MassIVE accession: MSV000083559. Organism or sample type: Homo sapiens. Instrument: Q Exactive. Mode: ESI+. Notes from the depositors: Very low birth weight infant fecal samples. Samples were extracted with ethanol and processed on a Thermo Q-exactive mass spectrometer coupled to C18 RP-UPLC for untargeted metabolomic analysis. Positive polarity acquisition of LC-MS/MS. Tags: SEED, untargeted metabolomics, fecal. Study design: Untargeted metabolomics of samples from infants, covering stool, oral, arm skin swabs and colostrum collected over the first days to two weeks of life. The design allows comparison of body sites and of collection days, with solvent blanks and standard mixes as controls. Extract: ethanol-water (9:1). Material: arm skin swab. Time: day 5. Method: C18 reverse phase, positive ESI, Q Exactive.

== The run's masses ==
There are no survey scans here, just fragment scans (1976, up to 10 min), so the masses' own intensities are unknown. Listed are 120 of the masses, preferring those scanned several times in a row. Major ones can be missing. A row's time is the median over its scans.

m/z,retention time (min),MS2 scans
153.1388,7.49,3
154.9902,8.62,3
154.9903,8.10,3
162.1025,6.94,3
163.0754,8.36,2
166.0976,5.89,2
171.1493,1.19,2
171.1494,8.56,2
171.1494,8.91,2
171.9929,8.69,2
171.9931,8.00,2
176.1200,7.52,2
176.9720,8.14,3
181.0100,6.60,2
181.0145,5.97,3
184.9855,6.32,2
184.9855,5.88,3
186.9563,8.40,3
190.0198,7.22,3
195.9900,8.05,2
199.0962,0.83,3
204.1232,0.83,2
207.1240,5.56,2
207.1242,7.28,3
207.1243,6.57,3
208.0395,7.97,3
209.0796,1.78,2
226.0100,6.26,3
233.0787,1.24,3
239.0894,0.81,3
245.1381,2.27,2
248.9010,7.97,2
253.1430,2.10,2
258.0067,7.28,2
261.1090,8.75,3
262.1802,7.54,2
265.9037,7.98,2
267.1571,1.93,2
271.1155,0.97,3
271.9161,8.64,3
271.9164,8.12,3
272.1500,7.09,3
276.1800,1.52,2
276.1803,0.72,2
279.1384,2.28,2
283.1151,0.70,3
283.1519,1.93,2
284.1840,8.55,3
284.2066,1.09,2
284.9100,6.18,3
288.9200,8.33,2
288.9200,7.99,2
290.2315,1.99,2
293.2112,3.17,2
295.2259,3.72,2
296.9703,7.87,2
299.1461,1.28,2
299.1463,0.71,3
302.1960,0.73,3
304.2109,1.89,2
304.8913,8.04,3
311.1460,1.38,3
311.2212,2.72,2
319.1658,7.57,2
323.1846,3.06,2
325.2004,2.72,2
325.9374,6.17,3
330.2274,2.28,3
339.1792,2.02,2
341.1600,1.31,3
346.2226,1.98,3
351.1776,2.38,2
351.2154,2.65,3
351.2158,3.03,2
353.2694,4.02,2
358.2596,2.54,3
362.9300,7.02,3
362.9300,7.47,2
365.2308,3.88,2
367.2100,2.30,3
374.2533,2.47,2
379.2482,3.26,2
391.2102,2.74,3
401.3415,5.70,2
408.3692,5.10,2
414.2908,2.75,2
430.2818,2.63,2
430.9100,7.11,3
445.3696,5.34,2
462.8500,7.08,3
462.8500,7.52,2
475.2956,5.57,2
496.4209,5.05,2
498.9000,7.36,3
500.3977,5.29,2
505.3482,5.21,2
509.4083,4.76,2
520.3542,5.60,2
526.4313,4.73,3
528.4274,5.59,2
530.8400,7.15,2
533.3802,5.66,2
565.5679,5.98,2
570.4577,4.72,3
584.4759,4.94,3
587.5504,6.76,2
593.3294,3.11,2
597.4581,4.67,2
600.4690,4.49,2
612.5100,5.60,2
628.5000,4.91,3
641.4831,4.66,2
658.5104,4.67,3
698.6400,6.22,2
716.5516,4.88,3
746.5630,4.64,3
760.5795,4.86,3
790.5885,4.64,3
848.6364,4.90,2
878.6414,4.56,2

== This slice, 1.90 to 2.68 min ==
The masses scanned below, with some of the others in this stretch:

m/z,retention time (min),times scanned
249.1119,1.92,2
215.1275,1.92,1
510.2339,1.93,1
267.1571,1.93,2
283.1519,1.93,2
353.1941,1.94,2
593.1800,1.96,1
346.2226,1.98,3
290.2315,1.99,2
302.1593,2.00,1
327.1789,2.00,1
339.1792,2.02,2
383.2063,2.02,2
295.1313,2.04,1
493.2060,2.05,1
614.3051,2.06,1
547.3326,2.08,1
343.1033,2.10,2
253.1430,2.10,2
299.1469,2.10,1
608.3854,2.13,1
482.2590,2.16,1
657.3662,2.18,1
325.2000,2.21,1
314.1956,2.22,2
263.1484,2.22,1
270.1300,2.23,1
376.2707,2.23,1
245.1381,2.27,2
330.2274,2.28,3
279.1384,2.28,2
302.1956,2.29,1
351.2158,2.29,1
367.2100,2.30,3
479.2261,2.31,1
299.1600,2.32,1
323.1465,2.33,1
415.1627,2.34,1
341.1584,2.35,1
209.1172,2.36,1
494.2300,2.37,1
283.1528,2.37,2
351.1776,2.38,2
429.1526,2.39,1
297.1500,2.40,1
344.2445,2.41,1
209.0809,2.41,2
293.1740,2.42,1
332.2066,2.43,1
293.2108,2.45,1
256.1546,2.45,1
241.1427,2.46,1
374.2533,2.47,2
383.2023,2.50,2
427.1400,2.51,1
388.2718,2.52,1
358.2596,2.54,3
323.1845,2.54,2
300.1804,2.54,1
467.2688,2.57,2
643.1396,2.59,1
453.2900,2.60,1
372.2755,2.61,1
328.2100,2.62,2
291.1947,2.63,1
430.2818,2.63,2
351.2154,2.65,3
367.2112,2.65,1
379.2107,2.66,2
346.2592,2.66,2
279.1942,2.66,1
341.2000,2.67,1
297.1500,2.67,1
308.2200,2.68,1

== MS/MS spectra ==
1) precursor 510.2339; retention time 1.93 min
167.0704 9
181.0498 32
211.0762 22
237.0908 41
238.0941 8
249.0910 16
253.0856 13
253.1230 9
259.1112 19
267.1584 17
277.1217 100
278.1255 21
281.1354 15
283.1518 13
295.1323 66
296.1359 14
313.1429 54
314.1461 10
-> C25H36NO10+; most likely C25H32O10 as [M+NH4]+. No structure assigned. Estimated probability 0.97.
Peaks: 167.0704 C9H11O3+; 181.0498 C9H9O4+; 211.0762 C14H11O2+; 237.0908 C16H13O2+; 249.0910 C17H13O2+; 253.0856 C16H13O3+; 253.1230 C17H17O2+; 259.1112 C19H15O+; 267.1584 C15H23O4+; 277.1217 C19H17O2+; 313.1429 C19H21O4+

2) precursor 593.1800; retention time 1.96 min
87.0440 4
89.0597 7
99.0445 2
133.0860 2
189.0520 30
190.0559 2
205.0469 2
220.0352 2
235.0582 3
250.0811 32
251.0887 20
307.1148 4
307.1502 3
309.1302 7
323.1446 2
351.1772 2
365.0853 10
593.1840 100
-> C26H34NaO14+; most likely C26H34O14 as [M+Na]+. No structure assigned. Estimated probability 0.97.
Structure candidates for C26H34O14 [M+Na]+, most likely first: COc1cc(C(=O)OCC2OC(Oc3c(OC)cc(CC(O)CO)cc3OC)C(O)C(O)C2O)cc(OC)c1O (in silico), p=19%; something else, p=81%
Peaks: 87.0440 C4H7O2+; 89.0597 C4H9O2+; 99.0445 C5H7O2+; 133.0860 C6H13O3+; 189.0520 C9H10NaO3+; 205.0469 C9H10NaO4+; 235.0582 C10H12NaO5+; 250.0811 C11H15NaO5+•; 251.0887 C11H16NaO5+; 307.1148 C14H20NaO6+; 309.1302 C14H22NaO6+; 351.1772 C17H28NaO6+; 593.1840 precursor

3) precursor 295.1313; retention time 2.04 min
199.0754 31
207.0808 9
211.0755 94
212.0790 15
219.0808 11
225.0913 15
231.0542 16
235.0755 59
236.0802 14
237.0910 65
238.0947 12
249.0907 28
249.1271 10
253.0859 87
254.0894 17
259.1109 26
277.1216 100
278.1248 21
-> C19H19O3+; most likely C19H18O3 as [M+H]+. No structure assigned. Estimated probability 0.92.
Structure candidates for C19H18O3 [M+H]+, most likely first: O=C1C=CCCc2ccc(O)c(c2)-c2cc(ccc2O)CC1, p=7%; O=C1C=CCCCc2ccc(O)c(c2)-c2cc(ccc2O)C1, p=7%; O=C1C=CCc2ccc(O)c(c2)-c2cc(ccc2O)CCC1, p=4%; something else, p=82%
Peaks: 199.0754 C13H11O2+ (C6H8O lost); 207.0808 C15H11O+ (C4H8O2 lost); 211.0755 C14H11O2+ (C5H8O lost); 219.0808 C16H11O+ (C3H8O2 lost); 225.0913 C15H13O2+ (C4H6O lost); 235.0755 C16H11O2+ (C3H8O lost); 237.0910 C16H13O2+ (C3H6O lost); 249.0907 C17H13O2+ (C2H6O lost); 249.1271 C18H17O+ (CH2O2 lost); 253.0859 C16H13O3+ (C3H6 lost); 259.1109 C19H15O+ (2 H2O lost); 277.1216 C19H17O2+ (H2O lost)

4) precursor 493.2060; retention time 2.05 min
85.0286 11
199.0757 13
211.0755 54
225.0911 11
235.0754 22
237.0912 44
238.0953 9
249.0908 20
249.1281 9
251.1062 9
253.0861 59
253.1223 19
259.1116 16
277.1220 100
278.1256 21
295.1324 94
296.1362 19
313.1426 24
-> C25H33O10+; most likely C25H32O10 as [M+H]+. No structure assigned. Estimated probability 1.00.
Peaks: 85.0286 C4H5O2+; 199.0757 C13H11O2+; 211.0755 C14H11O2+; 225.0911 C15H13O2+; 235.0754 C16H11O2+; 237.0912 C16H13O2+; 249.0908 C17H13O2+; 249.1281 C18H17O+; 251.1062 C17H15O2+; 253.0861 C16H13O3+; 253.1223 C17H17O2+; 259.1116 C19H15O+; 295.1324 C19H19O3+; 313.1426 C19H21O4+

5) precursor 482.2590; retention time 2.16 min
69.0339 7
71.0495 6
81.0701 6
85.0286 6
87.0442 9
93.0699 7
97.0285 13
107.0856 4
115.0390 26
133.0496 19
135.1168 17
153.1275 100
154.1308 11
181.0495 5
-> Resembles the [M+NH4]+ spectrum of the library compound (CC(O)C=CC1C(C)CC(OC2OC(COC3OCC(O)(CO)C3O)C(O)C(O)C2O)CC1(C)C, m/z 524.3065); the precursor differs by -C3H6. Likely C21H36O11, observed as [M+NH4]+. Treat the relationship as a lead only.
Peaks: 69.0339 C4H5O+; 81.0701 C6H9+; 85.0286 C4H5O2+; 87.0442 C4H7O2+; 93.0699 C7H9+; 97.0285 C5H5O2+; 107.0856 C8H11+; 115.0390 C5H7O3+; 133.0496 C5H9O4+; 135.1168 C10H15+; 153.1275 C10H17O+

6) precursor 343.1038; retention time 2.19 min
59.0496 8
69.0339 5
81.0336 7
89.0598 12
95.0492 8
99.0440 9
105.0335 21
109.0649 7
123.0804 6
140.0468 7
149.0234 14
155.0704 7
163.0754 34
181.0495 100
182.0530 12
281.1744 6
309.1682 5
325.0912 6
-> [M+H-H2O]+ of C15H20O10; a weak lead is COc1cc(C(=O)OCC2OC(O)C(O)C(O)C2O)cc(OC)c1O or something close to it. Estimated probability 0.51.
Peaks: 59.0496 C3H7O+; 69.0339 C4H5O+; 81.0336 C5H5O+; 89.0598 C4H9O2+; 95.0492 C6H7O+; 99.0440 C5H7O2+; 105.0335 C7H5O+; 109.0649 C7H9O+; 123.0804 C8H11O+; 149.0234 C8H5O3+; 155.0704 C8H11O3+; 163.0754 C10H11O2+; 181.0495 C9H9O4+; 325.0912 C15H17O8+ (H2O lost)

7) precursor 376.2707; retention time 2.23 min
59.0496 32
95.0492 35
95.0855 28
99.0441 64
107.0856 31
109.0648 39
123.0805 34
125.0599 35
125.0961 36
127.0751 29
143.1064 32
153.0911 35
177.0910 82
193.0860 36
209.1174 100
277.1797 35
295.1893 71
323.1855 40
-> Tentative composition C19H38NO6+. Estimated probability 0.70.
Peaks: 59.0496 C3H7O+; 95.0492 C6H7O+; 95.0855 C7H11+; 99.0441 C5H7O2+; 107.0856 C8H11+; 109.0648 C7H9O+; 123.0805 C8H11O+; 125.0599 C7H9O2+; 125.0961 C8H13O+; 127.0751 C7H11O2+; 143.1064 C8H15O2+; 153.0911 C9H13O2+; 177.0910 C11H13O2+; 193.0860 C11H13O3+; 277.1797 C17H25O3+; 295.1893 C17H27O4+

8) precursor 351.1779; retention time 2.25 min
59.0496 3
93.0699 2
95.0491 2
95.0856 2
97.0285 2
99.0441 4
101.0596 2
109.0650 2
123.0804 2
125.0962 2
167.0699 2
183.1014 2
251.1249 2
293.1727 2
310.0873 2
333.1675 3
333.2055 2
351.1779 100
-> C17H28NaO6+; most likely C17H28O6 as [M+Na]+. No structure assigned. This scan alone may not settle the call. Estimated probability 0.75.
Peaks: 59.0496 C3H7O+; 93.0699 C7H9+; 95.0491 C6H7O+; 95.0856 C7H11+; 97.0285 C5H5O2+; 99.0441 C5H7O2+; 101.0596 C5H9O2+; 109.0650 C7H9O+; 123.0804 C8H11O+; 125.0962 C8H13O+; 167.0699 C9H11O3+; 183.1014 C10H15O3+; 251.1249 C12H20NaO4+; 293.1727 C15H26NaO4+ (C2H2O2 lost); 333.1675 C17H26NaO5+ (H2O lost); 351.1779 precursor

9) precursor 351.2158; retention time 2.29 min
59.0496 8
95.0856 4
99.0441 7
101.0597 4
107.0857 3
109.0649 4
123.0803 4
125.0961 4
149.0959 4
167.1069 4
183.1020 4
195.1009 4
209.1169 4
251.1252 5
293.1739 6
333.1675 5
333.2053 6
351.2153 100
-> The ion is C20H31O5+. This scan alone may not settle the call. Estimated probability 0.98.
Peaks: 59.0496 C3H7O+; 95.0856 C7H11+; 99.0441 C5H7O2+; 101.0597 C5H9O2+; 107.0857 C8H11+; 109.0649 C7H9O+; 123.0803 C8H11O+; 125.0961 C8H13O+; 149.0959 C10H13O+; 167.1069 C10H15O2+; 183.1020 C10H15O3+; 195.1009 C11H15O3+; 209.1169 C12H17O3+; 293.1739 C17H25O4+ (C3H6O lost); 333.2053 C20H29O4+ (H2O lost); 351.2153 precursor

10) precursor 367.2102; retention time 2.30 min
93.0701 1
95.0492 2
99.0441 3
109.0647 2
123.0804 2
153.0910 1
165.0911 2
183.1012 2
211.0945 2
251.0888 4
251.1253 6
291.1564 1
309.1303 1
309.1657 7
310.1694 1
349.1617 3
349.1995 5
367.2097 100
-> C18H32NaO6+; most likely C18H32O6 as [M+Na]+. No structure assigned. Estimated probability 0.89.
Peaks: 93.0701 C7H9+; 95.0492 C6H7O+; 99.0441 C5H7O2+; 109.0647 C7H9O+; 123.0804 C8H11O+; 153.0910 C9H13O2+; 165.0911 C10H13O2+; 183.1012 C10H15O3+; 211.0945 C9H16NaO4+; 251.0888 C11H16NaO5+; 251.1253 C12H20NaO4+; 291.1564 C15H24NaO4+ (C3H8O2 lost); 309.1303 C14H22NaO6+ (C4H10 lost); 309.1657 C15H26NaO5+ (C3H6O lost); 349.1995 C18H30NaO5+ (H2O lost); 367.2097 precursor

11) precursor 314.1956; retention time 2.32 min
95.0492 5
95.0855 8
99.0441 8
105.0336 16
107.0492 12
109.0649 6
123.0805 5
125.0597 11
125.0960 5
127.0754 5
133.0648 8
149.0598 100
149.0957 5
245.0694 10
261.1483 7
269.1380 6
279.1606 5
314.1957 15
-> Tentative composition C16H28NO5+. Estimated probability 0.69.
Peaks: 95.0492 C6H7O+; 95.0855 C7H11+; 99.0441 C5H7O2+; 105.0336 C7H5O+; 107.0492 C7H7O+; 109.0649 C7H9O+; 123.0805 C8H11O+; 125.0597 C7H9O2+; 125.0960 C8H13O+; 127.0754 C7H11O2+; 133.0648 C9H9O+; 149.0598 C9H9O2+; 149.0957 C10H13O+; 261.1483 C16H21O3+ (2 H2O + NH3 lost); 269.1380 C14H21O5+ (C2H7N lost); 279.1606 C16H23O4+ (H2O + NH3 lost); 314.1957 precursor

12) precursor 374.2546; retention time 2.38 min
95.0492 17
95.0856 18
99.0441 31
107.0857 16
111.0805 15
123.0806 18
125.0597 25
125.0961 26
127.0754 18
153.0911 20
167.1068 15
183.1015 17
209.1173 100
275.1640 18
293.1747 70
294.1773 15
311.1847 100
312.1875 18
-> C19H36NO6+; most likely C19H32O6 as [M+NH4]+. No structure assigned. Estimated probability 0.86.
Peaks: 95.0492 C6H7O+; 95.0856 C7H11+; 99.0441 C5H7O2+; 107.0857 C8H11+; 111.0805 C7H11O+; 123.0806 C8H11O+; 125.0597 C7H9O2+; 125.0961 C8H13O+; 127.0754 C7H11O2+; 153.0911 C9H13O2+; 167.1068 C10H15O2+; 183.1015 C10H15O3+; 275.1640 C17H23O3+; 293.1747 C17H25O4+; 311.1847 C17H27O5+

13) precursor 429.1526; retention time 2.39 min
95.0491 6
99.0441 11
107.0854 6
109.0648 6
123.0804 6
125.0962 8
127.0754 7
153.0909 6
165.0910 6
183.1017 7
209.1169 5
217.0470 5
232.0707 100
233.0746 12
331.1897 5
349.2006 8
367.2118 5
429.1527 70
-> C21H26NaO8+; most likely C21H26O8 as [M+Na]+. No structure assigned. Estimated probability 0.93.
Structure candidates for C21H26O8 [M+Na]+, most likely first: COc1cc(C(O)C(CO)Oc2c(OC)cc(C=CCO)cc2OC)ccc1O, p=15%; something else, p=85%
Peaks: 95.0491 C6H7O+; 99.0441 C5H7O2+; 107.0854 C8H11+; 109.0648 C7H9O+; 123.0804 C8H11O+; 125.0962 C8H13O+; 127.0754 C7H11O2+; 153.0909 C9H13O2+; 165.0910 C10H13O2+; 183.1017 C10H15O3+; 209.1169 C12H17O3+; 217.0470 C10H10NaO4+; 232.0707 C11H13NaO4+•; 429.1527 precursor

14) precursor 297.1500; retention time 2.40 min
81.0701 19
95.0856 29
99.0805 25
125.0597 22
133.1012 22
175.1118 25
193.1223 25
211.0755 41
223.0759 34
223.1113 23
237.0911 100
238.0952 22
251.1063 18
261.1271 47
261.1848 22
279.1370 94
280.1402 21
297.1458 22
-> C19H21O3+; most likely C19H20O3 as [M+H]+. No structure assigned. Estimated probability 0.84.
Peaks: 81.0701 C6H9+; 95.0856 C7H11+; 99.0805 C6H11O+; 125.0597 C7H9O2+; 133.1012 C10H13+; 175.1118 C12H15O+; 193.1223 C12H17O2+; 211.0755 C14H11O2+ (C5H10O lost); 223.0759 C15H11O2+ (C4H10O lost); 223.1113 C16H15O+ (C3H6O2 lost); 237.0911 C16H13O2+ (C3H8O lost); 251.1063 C17H15O2+ (C2H6O lost); 261.1271 C19H17O+ (2 H2O lost); 279.1370 C19H19O2+ (H2O lost); 297.1458 precursor

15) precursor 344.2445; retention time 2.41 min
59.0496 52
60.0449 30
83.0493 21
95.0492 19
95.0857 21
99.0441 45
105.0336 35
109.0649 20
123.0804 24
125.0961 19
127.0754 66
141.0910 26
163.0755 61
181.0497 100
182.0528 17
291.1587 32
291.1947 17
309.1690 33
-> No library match. Formula: undetermined. Fragments with one fitting formula: 95.0857 C7H11+, 60.0449 C2H6NO+, 59.0496 C3H7O+.

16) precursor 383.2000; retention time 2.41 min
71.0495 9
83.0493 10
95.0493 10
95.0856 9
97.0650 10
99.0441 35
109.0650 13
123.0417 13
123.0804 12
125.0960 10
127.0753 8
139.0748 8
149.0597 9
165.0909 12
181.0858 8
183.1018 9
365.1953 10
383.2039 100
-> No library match. Formula: undetermined. Fragments with one fitting formula: 95.0856 C7H11+.

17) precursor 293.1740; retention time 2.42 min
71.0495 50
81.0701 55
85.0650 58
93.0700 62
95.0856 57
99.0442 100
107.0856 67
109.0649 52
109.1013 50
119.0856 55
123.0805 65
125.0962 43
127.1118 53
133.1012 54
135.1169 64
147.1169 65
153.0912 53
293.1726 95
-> The ion is C17H25O4+. This scan alone may not settle the call. Estimated probability 0.95.
Peaks: 71.0495 C4H7O+; 81.0701 C6H9+; 85.0650 C5H9O+; 93.0700 C7H9+; 95.0856 C7H11+; 99.0442 C5H7O2+; 107.0856 C8H11+; 109.0649 C7H9O+; 109.1013 C8H13+; 119.0856 C9H11+; 123.0805 C8H11O+; 125.0962 C8H13O+; 127.1118 C8H15O+; 133.1012 C10H13+; 135.1169 C10H15+; 147.1169 C11H15+; 153.0912 C9H13O2+; 293.1726 precursor

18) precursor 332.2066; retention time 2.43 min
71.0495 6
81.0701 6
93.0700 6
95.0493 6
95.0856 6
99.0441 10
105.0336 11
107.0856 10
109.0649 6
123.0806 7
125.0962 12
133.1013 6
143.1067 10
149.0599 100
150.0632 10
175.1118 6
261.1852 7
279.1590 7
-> Tentative composition C16H30NO6+. Another ion of the same compound would help confirm this. Estimated probability 0.71.
Peaks: 71.0495 C4H7O+; 81.0701 C6H9+; 93.0700 C7H9+; 95.0493 C6H7O+; 95.0856 C7H11+; 99.0441 C5H7O2+; 105.0336 C7H5O+; 107.0856 C8H11+; 109.0649 C7H9O+; 123.0806 C8H11O+; 125.0962 C8H13O+; 133.1013 C10H13+; 143.1067 C8H15O2+; 149.0599 C9H9O2+; 175.1118 C12H15O+; 279.1590 C16H23O4+ (2 H2O + NH3 lost)

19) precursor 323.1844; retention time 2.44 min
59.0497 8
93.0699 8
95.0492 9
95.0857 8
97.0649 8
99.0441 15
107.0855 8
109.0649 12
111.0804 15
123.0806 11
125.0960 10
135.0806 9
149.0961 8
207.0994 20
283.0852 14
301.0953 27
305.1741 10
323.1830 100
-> The ion is C18H27O5+. This scan alone may not settle the call. Estimated probability 0.98.
Peaks: 59.0497 C3H7O+; 93.0699 C7H9+; 95.0492 C6H7O+; 95.0857 C7H11+; 97.0649 C6H9O+; 99.0441 C5H7O2+; 107.0855 C8H11+; 109.0649 C7H9O+; 111.0804 C7H11O+; 123.0806 C8H11O+; 125.0960 C8H13O+; 135.0806 C9H11O+; 149.0961 C10H13O+; 305.1741 C18H25O4+ (H2O lost); 323.1830 precursor

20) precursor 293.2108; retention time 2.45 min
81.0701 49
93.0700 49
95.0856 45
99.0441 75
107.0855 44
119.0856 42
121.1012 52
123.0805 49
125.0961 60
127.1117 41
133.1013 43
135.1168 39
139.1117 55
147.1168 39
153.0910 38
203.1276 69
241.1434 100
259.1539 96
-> The ion is C18H29O3+. Estimated probability 1.00.
Peaks: 81.0701 C6H9+; 93.0700 C7H9+; 95.0856 C7H11+; 99.0441 C5H7O2+; 107.0855 C8H11+; 119.0856 C9H11+; 121.1012 C9H13+; 123.0805 C8H11O+; 125.0961 C8H13O+; 127.1117 C8H15O+; 133.1013 C10H13+; 135.1168 C10H15+; 139.1117 C9H15O+; 147.1168 C11H15+; 153.0910 C9H13O2+

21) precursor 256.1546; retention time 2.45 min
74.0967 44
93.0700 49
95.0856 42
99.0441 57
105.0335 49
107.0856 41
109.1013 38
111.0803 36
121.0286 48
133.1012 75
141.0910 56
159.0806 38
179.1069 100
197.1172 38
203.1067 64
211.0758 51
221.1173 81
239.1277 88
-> Tentative composition C13H22NO4+. Estimated probability 0.82.
Peaks: 93.0700 C7H9+; 95.0856 C7H11+; 99.0441 C5H7O2+; 105.0335 C7H5O+; 107.0856 C8H11+; 109.1013 C8H13+; 111.0803 C7H11O+; 121.0286 C7H5O2+; 133.1012 C10H13+; 141.0910 C8H13O2+; 159.0806 C11H11O+; 179.1069 C11H15O2+ (C2H7NO2 lost); 197.1172 C11H17O3+ (C2H5NO lost); 203.1067 C13H15O2+ (2 H2O + NH3 lost); 221.1173 C13H17O3+ (H2O + NH3 lost); 239.1277 C13H19O4+ (NH3 lost)

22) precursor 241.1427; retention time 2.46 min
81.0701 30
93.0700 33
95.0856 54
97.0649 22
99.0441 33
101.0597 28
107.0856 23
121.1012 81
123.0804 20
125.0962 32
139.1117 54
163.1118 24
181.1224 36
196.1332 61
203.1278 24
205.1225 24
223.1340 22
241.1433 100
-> Tentative composition C13H21O4+. Estimated probability 0.87.
Structure candidates for C13H20O4 [M+H]+, most likely first: bis(prop-2-enyl) heptanedioate, C=CCOC(=O)CCCCCC(=O)OCC=C, p=4%; C#CCOC(=O)CCCCCCCCC(=O)O (in silico), p=3%; 9-acetyloxynona-2,7-dienyl acetate, CC(=O)OCC=CCCCC=CCOC(C)=O, p=3%; something else, p=90%
Peaks: 81.0701 C6H9+; 93.0700 C7H9+; 95.0856 C7H11+; 97.0649 C6H9O+; 99.0441 C5H7O2+; 101.0597 C5H9O2+; 107.0856 C8H11+; 121.1012 C9H13+; 123.0804 C8H11O+; 125.0962 C8H13O+; 139.1117 C9H15O+; 163.1118 C11H15O+ (C2H6O3 lost); 181.1224 C11H17O2+ (C2H4O2 lost); 203.1278 C10H19O4+ (C3H2 lost); 205.1225 C13H17O2+ (2 H2O lost); 223.1340 C13H19O3+ (H2O lost); 241.1433 precursor

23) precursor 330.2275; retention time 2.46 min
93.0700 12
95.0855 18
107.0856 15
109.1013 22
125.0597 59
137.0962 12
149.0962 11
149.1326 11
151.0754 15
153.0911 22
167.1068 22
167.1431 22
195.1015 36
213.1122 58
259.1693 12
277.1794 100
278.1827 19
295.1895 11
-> C17H32NO5+; most likely C17H28O5 as [M+NH4]+. No structure assigned. Estimated probability 0.90.
Peaks: 93.0700 C7H9+; 95.0855 C7H11+; 107.0856 C8H11+; 109.1013 C8H13+; 125.0597 C7H9O2+; 137.0962 C9H13O+; 149.0962 C10H13O+; 149.1326 C11H17+; 151.0754 C9H11O2+; 153.0911 C9H13O2+; 167.1068 C10H15O2+; 167.1431 C11H19O+; 213.1122 C11H17O4+; 259.1693 C17H23O2+; 277.1794 C17H25O3+ (2 H2O + NH3 lost); 295.1895 C17H27O4+ (H2O + NH3 lost)

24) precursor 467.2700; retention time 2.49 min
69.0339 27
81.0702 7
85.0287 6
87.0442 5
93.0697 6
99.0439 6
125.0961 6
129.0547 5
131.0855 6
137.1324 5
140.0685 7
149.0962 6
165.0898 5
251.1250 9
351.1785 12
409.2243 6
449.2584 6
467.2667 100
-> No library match. Candidate ion formulas, none certain: C19H39N4O9+, score 0.10. Losses from the precursor: H2O to 449.2584. Fragments with one fitting formula: 137.1324 C10H17+, 131.0855 C10H11+, 93.0697 C7H9+, 87.0442 C4H7O2+, 85.0287 C4H5O2+, 81.0702 C6H9+.

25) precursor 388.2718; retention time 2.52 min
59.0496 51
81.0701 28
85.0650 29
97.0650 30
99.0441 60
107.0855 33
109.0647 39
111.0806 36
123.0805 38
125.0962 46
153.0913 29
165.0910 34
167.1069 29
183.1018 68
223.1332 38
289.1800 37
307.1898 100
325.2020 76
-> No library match. Candidate ion formulas, none certain: C20H38NO6+, score 0.25. Fragments with one fitting formula: 107.0855 C8H11+, 81.0701 C6H9+, 59.0496 C3H7O+.

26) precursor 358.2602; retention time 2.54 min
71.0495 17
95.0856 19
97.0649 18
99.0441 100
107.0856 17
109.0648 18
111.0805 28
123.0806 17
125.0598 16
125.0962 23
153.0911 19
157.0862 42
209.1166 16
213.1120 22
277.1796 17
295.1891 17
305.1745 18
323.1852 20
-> Tentative composition C19H36NO5+. Estimated probability 0.67.
Peaks: 71.0495 C4H7O+; 95.0856 C7H11+; 97.0649 C6H9O+; 99.0441 C5H7O2+; 107.0856 C8H11+; 109.0648 C7H9O+; 111.0805 C7H11O+; 123.0806 C8H11O+; 125.0598 C7H9O2+; 125.0962 C8H13O+; 153.0911 C9H13O2+; 157.0862 C8H13O3+; 213.1120 C11H17O4+; 277.1796 C17H25O3+; 295.1891 C17H27O4+

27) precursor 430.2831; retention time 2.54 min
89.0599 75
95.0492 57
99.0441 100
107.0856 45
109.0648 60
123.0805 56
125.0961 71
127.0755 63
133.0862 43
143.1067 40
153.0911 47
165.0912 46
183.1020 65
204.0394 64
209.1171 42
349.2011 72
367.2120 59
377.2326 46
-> Tentative composition C22H40NO7+. This scan alone may not settle the call. Estimated probability 0.64.
Peaks: 89.0599 C4H9O2+; 95.0492 C6H7O+; 99.0441 C5H7O2+; 107.0856 C8H11+; 109.0648 C7H9O+; 123.0805 C8H11O+; 125.0961 C8H13O+; 127.0755 C7H11O2+; 133.0862 C6H13O3+; 143.1067 C8H15O2+; 153.0911 C9H13O2+; 165.0912 C10H13O2+; 183.1020 C10H15O3+; 209.1171 C12H17O3+; 349.2011 C20H29O5+; 367.2120 C20H31O6+; 377.2326 C22H33O5+ (2 H2O + NH3 lost)

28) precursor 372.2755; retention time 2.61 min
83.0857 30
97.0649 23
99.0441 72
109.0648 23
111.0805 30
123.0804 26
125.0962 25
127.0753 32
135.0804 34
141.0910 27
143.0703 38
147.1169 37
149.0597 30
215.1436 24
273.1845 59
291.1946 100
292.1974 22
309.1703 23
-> C20H38NO5+; most likely C20H34O5 as [M+NH4]+. No structure assigned. This scan alone may not settle the call. Estimated probability 0.73.
Peaks: 83.0857 C6H11+; 97.0649 C6H9O+; 99.0441 C5H7O2+; 109.0648 C7H9O+; 111.0805 C7H11O+; 123.0804 C8H11O+; 125.0962 C8H13O+; 127.0753 C7H11O2+; 135.0804 C9H11O+; 141.0910 C8H13O2+; 143.0703 C7H11O3+; 147.1169 C11H15+; 149.0597 C9H9O2+; 273.1845 C18H25O2+; 291.1946 C18H27O3+

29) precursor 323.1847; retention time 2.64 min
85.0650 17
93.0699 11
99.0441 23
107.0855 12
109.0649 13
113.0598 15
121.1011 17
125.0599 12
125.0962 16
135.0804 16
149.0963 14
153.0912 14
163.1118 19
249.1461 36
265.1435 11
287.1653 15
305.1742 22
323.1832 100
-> The ion is C18H27O5+. This scan alone may not settle the call. Estimated probability 0.96.
Peaks: 85.0650 C5H9O+; 93.0699 C7H9+; 99.0441 C5H7O2+; 107.0855 C8H11+; 109.0649 C7H9O+; 113.0598 C6H9O2+; 121.1011 C9H13+; 125.0599 C7H9O2+; 125.0962 C8H13O+; 135.0804 C9H11O+; 149.0963 C10H13O+; 153.0912 C9H13O2+; 163.1118 C11H15O+; 265.1435 C15H21O4+ (C3H6O lost); 287.1653 C18H23O3+ (2 H2O lost); 305.1742 C18H25O4+ (H2O lost); 323.1832 precursor

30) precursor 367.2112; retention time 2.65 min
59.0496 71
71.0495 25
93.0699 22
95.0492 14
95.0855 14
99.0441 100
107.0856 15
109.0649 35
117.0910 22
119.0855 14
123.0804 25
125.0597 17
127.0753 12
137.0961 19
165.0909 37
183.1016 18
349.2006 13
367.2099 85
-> The ion is C20H31O6+. This scan alone may not settle the call. Estimated probability 0.97.
Peaks: 59.0496 C3H7O+; 71.0495 C4H7O+; 93.0699 C7H9+; 95.0492 C6H7O+; 95.0855 C7H11+; 99.0441 C5H7O2+; 107.0856 C8H11+; 109.0649 C7H9O+; 117.0910 C6H13O2+; 119.0855 C9H11+; 123.0804 C8H11O+; 125.0597 C7H9O2+; 127.0753 C7H11O2+; 137.0961 C9H13O+; 165.0909 C10H13O2+; 183.1016 C10H15O3+; 349.2006 C20H29O5+ (H2O lost); 367.2099 precursor

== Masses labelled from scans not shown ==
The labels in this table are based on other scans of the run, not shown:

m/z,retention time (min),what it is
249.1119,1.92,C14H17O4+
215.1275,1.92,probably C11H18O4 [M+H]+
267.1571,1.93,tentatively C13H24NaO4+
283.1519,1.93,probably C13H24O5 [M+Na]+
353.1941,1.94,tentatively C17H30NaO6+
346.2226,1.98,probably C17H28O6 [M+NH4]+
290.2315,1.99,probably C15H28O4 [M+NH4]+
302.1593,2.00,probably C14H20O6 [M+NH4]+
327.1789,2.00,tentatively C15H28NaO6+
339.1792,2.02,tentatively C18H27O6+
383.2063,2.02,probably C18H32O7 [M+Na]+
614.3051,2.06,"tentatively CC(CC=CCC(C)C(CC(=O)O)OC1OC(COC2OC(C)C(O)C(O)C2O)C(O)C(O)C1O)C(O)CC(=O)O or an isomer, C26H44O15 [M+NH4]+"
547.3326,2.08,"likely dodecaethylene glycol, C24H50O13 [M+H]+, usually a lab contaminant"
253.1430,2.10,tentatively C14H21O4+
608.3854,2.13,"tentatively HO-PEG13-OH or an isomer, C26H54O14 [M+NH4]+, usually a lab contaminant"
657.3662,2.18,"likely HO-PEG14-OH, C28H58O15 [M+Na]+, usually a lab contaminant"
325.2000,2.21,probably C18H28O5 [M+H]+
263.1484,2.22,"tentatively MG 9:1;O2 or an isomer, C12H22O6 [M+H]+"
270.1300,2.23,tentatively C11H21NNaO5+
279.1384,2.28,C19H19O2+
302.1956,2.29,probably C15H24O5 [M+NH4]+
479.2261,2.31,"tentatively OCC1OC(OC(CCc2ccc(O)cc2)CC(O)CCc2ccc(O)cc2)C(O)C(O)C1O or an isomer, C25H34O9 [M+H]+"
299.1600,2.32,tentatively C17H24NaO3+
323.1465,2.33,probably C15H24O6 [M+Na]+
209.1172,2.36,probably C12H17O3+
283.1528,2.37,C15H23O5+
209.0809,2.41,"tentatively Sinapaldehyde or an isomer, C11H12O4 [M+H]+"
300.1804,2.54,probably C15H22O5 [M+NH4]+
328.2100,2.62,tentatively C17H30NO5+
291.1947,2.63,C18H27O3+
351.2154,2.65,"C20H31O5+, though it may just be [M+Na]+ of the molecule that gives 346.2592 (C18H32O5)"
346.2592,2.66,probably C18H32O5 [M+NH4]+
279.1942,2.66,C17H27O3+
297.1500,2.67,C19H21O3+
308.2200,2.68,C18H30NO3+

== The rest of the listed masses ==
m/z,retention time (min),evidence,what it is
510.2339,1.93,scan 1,probably C25H32O10 [M+NH4]+
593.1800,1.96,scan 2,probably C26H34O14 [M+Na]+
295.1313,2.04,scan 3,probably C19H18O3 [M+H]+
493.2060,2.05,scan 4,probably C25H32O10 [M+H]+
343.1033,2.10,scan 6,"tentatively COc1cc(C(=O)OCC2OC(O)C(O)C(O)C2O)cc(OC)c1O or an isomer, C15H20O10 [M+H-H2O]+"
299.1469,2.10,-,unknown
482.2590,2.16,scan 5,probably C21H36O11 [M+NH4]+
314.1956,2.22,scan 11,tentatively C16H28NO5+
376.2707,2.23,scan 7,tentatively C19H38NO6+
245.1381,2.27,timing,probably [M+H-H2O]+ of the molecule that gives 263.1484 (tentatively MG 9:1;O2 or an isomer)
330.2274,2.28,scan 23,probably C17H28O5 [M+NH4]+
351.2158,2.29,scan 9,probably C20H31O5+
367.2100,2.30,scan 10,probably C18H32O6 [M+Na]+
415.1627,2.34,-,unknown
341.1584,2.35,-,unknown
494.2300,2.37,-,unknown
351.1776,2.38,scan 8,probably C17H28O6 [M+Na]+
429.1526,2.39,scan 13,probably C21H26O8 [M+Na]+
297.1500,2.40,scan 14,probably C19H20O3 [M+H]+
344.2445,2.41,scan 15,unknown
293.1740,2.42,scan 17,probably C17H25O4+
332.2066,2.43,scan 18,tentatively C16H30NO6+
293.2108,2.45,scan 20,C18H29O3+
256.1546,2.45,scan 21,tentatively C13H22NO4+
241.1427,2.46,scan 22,tentatively C13H21O4+
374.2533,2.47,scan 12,probably C19H32O6 [M+NH4]+
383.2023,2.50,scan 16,unknown
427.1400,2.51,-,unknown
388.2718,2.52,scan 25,unknown
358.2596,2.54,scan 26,tentatively C19H36NO5+
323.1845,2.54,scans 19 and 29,probably C18H27O5+
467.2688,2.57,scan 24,unknown
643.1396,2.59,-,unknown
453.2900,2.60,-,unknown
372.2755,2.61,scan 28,probably C20H34O5 [M+NH4]+
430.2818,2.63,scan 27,tentatively C22H40NO7+
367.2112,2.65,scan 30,probably C20H31O6+
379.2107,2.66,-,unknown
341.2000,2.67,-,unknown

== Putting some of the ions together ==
- At 2.22 min, 2 masses probably come from one molecule, tentatively MG 9:1;O2 or an isomer (C12H22O6): 263.1484 [M+H]+ and 245.1381 [M+H-H2O]+.